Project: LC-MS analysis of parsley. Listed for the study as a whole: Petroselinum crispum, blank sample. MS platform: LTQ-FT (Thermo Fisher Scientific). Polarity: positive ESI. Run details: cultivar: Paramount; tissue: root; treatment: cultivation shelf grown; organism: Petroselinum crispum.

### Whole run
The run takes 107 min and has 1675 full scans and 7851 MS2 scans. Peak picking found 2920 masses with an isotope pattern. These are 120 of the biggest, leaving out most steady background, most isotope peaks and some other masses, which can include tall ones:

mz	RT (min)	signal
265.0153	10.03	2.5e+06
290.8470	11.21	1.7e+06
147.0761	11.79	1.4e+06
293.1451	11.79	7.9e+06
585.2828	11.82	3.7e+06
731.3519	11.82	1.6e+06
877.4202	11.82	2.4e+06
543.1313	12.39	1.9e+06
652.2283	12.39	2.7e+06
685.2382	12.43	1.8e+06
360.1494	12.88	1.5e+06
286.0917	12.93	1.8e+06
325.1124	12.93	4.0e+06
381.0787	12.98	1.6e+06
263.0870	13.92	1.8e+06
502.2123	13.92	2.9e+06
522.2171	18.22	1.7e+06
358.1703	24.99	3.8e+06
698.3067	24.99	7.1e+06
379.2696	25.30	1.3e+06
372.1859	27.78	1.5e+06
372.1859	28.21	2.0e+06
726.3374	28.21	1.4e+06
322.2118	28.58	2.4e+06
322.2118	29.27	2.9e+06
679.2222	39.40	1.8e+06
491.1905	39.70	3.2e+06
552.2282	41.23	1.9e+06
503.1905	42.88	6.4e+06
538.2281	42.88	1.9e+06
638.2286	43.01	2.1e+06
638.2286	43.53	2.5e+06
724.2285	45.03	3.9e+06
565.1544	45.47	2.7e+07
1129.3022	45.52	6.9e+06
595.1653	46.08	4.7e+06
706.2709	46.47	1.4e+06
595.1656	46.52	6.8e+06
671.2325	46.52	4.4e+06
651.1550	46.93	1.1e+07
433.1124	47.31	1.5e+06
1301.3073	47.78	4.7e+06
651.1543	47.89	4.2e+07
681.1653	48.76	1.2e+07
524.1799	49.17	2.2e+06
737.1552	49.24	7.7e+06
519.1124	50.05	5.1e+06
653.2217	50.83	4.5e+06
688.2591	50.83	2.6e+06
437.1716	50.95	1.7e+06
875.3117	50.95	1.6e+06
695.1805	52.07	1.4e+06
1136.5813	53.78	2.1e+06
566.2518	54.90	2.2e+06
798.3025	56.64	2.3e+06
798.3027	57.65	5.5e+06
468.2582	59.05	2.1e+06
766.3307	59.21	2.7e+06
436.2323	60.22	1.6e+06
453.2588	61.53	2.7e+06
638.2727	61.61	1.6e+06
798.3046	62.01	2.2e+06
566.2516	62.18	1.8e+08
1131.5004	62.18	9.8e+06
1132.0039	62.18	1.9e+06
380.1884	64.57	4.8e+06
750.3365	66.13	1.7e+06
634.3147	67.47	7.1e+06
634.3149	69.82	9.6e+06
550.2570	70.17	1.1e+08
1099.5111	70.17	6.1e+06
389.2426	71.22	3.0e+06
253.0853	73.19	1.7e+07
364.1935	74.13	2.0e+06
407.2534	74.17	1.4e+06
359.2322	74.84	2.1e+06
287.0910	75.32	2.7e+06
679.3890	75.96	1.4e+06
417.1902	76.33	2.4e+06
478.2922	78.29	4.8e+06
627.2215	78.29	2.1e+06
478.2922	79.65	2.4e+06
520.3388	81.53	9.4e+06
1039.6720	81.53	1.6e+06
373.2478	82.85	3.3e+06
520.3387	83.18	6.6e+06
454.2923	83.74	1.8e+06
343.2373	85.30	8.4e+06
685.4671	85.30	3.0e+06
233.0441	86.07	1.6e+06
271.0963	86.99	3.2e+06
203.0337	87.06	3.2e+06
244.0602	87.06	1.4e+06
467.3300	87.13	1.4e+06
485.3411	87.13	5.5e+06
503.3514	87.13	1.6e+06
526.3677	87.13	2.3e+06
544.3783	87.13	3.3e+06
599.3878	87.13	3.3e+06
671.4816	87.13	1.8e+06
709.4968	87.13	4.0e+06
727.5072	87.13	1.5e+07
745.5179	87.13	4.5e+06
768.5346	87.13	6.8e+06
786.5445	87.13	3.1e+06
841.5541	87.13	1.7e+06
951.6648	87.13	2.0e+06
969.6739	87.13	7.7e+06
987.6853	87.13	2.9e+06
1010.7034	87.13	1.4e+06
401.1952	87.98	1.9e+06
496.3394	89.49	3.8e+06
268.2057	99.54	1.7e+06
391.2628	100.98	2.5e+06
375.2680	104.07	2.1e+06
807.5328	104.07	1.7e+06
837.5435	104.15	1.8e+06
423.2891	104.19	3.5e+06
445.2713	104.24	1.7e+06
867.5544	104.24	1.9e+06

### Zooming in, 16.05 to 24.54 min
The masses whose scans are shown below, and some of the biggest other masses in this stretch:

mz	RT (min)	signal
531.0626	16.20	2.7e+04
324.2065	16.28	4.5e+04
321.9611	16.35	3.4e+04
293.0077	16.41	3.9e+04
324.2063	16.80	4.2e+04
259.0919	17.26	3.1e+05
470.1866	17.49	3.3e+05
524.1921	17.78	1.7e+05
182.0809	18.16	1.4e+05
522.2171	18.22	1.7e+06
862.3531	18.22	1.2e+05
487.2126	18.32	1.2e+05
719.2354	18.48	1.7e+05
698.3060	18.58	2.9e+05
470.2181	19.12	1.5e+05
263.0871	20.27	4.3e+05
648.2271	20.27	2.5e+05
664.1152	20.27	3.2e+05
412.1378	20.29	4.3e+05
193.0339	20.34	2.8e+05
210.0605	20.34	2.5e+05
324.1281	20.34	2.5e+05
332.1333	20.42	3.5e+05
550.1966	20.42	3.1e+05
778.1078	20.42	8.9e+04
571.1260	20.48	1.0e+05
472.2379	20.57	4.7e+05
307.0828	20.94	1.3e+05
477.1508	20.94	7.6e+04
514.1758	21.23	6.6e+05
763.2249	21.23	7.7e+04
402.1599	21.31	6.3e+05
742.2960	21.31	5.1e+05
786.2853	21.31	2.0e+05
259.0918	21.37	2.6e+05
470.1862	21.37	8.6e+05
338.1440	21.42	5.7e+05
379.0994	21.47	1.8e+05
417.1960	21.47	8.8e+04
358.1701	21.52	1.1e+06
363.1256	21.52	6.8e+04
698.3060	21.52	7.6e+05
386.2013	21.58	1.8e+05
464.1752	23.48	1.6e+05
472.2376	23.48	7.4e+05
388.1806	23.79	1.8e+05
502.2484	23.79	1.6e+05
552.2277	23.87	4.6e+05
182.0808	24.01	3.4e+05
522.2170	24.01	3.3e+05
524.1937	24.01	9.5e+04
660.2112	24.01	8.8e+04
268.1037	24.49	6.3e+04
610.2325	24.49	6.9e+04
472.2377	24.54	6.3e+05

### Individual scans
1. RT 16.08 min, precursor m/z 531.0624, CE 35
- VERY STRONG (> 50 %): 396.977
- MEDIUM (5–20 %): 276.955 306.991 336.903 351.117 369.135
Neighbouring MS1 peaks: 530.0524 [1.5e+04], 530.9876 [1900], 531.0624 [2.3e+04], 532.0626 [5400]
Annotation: Reads as inorganic or metal-containing ion. This scan alone may not settle the call. Confidence 0.78.

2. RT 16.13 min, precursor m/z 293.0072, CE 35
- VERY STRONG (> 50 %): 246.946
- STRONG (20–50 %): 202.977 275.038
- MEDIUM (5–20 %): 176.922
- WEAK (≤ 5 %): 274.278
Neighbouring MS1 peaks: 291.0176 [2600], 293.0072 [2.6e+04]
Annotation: Reads as inorganic or metal-containing ion. Confidence 0.65.

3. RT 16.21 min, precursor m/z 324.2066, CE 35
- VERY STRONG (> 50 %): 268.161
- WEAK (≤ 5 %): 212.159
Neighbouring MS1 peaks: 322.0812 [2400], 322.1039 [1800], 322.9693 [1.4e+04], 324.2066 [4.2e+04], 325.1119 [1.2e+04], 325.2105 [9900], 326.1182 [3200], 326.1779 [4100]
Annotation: Best ion formula, uncertain: C20H26N3O+. This scan alone may not settle the call. Much of the strong signal is not assigned to this ion.

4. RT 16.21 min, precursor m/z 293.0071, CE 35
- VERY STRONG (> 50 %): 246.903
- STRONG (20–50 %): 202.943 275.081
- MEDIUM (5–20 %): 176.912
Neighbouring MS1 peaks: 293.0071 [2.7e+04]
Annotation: Reads as inorganic or metal-containing ion. Confidence 0.80.

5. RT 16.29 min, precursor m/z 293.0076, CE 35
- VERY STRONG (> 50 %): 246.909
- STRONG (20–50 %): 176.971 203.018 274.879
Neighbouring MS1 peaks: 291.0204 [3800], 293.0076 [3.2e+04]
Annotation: Reads as inorganic or metal-containing ion. Confidence 0.65.

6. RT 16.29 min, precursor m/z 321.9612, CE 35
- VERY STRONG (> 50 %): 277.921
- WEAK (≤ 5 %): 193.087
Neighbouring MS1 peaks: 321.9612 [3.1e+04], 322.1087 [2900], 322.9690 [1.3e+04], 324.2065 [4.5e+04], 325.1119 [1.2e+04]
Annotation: Reads as inorganic or metal-containing ion. Confidence 0.65.

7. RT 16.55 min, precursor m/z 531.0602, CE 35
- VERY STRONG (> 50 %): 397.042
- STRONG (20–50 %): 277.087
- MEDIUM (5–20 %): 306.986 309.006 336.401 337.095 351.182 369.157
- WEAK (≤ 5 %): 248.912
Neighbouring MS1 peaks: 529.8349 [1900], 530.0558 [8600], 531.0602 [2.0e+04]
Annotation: Tentative formulas, best first: C22H21ClN2NaO8S+, score 0.21. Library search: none.

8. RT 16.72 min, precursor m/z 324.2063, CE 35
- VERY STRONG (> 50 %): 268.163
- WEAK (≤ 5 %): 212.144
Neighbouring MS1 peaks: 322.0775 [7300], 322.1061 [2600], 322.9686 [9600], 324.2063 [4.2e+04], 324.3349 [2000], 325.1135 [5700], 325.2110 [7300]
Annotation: Best ion formula, uncertain: C20H26N3O+. This scan alone may not settle the call. Much of the strong signal is not assigned to this ion.

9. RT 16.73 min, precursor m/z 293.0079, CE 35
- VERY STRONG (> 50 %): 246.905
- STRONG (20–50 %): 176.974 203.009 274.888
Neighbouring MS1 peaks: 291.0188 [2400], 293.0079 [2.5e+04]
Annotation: Reads as inorganic or metal-containing ion. Confidence 0.80.

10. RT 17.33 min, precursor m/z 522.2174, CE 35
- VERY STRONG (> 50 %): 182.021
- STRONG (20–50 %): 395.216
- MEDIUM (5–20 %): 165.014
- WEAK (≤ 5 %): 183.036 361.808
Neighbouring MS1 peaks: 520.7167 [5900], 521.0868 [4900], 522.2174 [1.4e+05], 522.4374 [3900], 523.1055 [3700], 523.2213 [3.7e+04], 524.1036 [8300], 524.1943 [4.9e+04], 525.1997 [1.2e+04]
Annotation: Tentative formulas, best first: C30H31F3N3S+, score 0.53. If right, neutral C30H30F3N3S, [M+H]+. If C30H31F3N3S+: fragment formulas: 395.216 C29H28F+, 182.021 C9H3F3N+. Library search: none.

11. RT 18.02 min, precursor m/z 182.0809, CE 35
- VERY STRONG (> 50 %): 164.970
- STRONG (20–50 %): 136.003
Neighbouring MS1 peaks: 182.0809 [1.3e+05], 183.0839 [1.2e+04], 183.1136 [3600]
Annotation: Best ion formula, uncertain: C9H12NO3+. This scan alone may not settle the call. Much of the strong signal is not assigned to this ion.

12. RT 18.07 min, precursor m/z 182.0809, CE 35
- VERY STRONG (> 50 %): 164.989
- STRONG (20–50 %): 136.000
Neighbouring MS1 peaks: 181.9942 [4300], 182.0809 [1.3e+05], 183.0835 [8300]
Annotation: Best ion formula, uncertain: C9H12NO3+. This scan alone may not settle the call. Much of the strong signal is not assigned to this ion.

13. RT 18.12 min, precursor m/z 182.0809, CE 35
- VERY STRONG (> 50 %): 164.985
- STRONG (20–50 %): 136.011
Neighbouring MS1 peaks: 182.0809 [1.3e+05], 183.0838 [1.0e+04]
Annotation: Best ion formula, uncertain: C9H12NO3+. This scan alone may not settle the call. Much of the strong signal is not assigned to this ion.

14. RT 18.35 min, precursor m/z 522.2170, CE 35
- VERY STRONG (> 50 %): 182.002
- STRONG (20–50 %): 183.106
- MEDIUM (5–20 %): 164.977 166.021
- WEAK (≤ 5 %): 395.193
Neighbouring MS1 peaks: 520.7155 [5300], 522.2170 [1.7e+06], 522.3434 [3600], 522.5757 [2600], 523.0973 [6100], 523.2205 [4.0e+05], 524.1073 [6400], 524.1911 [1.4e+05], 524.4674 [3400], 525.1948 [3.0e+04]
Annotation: Formula C26H29FN7O2P ([M+H]+), rings plus double bonds: 16. No structure assigned.

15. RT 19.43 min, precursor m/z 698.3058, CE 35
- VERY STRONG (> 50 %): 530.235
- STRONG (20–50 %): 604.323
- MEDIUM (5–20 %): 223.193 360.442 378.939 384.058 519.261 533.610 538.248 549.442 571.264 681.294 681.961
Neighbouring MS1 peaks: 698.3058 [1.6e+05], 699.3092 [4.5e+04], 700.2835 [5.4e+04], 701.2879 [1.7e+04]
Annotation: Tentative formulas, best first: C30H54NO13P2+, score 0.44. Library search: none.

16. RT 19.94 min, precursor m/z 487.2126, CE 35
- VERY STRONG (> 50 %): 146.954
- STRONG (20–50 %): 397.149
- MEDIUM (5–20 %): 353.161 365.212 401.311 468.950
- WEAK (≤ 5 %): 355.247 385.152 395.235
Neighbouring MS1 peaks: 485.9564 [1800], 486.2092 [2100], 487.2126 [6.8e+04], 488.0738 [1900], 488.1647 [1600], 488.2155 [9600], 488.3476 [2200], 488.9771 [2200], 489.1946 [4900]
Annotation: Tentative formulas, best first: C21H36NaO11+, score 0.13. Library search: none.

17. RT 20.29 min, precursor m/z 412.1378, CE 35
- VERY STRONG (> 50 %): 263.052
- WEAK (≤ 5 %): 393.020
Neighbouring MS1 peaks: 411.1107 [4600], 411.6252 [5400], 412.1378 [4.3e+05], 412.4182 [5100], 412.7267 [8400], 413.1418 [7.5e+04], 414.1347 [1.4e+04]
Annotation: Tentative formulas, best first: C14H26N3O9S+, score 0.18. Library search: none.

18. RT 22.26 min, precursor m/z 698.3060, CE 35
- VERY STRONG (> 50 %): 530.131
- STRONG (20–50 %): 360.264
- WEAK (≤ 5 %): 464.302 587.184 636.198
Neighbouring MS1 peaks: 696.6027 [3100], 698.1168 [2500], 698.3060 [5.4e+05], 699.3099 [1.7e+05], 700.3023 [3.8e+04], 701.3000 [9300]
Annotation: Tentative formulas, best first: C39H44N3O9+, score 0.10. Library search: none.

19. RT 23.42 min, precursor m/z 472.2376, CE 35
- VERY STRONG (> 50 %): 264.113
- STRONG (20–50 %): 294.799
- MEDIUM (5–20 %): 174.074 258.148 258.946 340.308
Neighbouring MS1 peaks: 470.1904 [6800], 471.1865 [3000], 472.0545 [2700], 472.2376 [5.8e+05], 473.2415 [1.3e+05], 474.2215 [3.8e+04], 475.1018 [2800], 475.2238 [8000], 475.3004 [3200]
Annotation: Formula: undetermined. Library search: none.

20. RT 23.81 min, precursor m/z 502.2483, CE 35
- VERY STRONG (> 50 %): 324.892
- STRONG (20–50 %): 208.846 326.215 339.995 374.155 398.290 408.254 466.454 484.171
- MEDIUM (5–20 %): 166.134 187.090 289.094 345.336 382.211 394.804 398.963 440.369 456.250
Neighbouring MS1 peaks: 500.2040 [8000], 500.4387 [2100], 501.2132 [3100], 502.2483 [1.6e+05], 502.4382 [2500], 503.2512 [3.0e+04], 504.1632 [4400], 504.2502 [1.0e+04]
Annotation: Precursor loses C6H8O6 to 326.215. Low-mass fragments fit 166.134 C9H16N3+. Formula: undetermined. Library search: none.

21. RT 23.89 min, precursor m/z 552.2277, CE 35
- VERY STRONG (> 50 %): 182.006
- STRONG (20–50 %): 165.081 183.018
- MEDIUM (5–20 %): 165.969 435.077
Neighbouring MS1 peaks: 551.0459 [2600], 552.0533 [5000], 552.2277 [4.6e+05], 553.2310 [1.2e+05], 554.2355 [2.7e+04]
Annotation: Tentative formulas, best first: C20H40N3NaO11P+, score 0.20. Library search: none.

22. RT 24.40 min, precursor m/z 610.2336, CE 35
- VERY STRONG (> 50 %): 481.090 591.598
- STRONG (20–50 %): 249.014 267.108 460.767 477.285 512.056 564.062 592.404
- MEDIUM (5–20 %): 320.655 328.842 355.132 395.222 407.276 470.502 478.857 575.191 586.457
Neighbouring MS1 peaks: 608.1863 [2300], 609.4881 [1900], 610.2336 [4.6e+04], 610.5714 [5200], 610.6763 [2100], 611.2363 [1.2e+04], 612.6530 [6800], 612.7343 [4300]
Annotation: Best ion formula, uncertain: C25H40NO16+. Much of the strong signal is not assigned to this ion.

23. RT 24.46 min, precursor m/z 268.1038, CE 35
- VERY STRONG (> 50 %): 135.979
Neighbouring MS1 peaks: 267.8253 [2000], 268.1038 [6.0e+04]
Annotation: Best ion formula, uncertain: C10H14N5O4+. This scan alone may not settle the call. Confidence 0.88.

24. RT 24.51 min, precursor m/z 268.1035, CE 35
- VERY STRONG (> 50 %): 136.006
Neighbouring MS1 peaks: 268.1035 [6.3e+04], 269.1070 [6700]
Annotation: Best ion formula, uncertain: C10H14N5O4+. This scan alone may not settle the call. Much of the strong signal is not assigned to this ion.

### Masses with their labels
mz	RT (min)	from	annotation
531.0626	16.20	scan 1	probably an inorganic or metal-containing ion
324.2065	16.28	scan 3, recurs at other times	tentatively C20H26N3O+ (the spectrum may be mixed) (perhaps background, or a peak's tail)
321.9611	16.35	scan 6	probably an inorganic or metal-containing ion
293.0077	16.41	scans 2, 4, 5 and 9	probably an inorganic or metal-containing ion
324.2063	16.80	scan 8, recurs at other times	tentatively C20H26N3O+ (the spectrum may be mixed) (perhaps background, or a peak's tail)
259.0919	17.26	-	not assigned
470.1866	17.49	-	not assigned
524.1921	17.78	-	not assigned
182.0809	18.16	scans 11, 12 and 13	tentatively C9H12NO3+ (the spectrum may be mixed)
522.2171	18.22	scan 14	probably C26H29FN7O2P [M+H]+
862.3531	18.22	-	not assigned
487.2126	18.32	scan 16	not assigned
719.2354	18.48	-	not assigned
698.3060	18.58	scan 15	not assigned
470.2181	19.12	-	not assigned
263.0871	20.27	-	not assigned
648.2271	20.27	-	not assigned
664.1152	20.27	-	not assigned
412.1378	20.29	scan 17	not assigned
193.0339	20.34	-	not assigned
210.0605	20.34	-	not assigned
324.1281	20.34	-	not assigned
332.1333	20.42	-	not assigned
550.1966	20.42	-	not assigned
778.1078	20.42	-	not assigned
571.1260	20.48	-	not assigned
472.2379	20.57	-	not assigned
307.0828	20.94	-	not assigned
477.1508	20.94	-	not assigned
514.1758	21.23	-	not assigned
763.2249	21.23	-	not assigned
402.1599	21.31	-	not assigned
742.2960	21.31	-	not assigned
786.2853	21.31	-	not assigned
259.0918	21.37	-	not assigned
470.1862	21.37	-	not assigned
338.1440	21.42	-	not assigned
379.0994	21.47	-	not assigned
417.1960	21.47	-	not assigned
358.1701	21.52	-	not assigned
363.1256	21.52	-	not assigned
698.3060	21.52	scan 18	not assigned
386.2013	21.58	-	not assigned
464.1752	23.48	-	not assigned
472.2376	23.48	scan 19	not assigned
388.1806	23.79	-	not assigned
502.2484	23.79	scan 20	not assigned
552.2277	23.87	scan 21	not assigned
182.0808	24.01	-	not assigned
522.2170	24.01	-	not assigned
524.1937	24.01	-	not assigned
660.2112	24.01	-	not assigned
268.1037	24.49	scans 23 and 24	tentatively C10H14N5O4+
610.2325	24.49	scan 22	tentatively C25H40NO16+ (the spectrum may be mixed)
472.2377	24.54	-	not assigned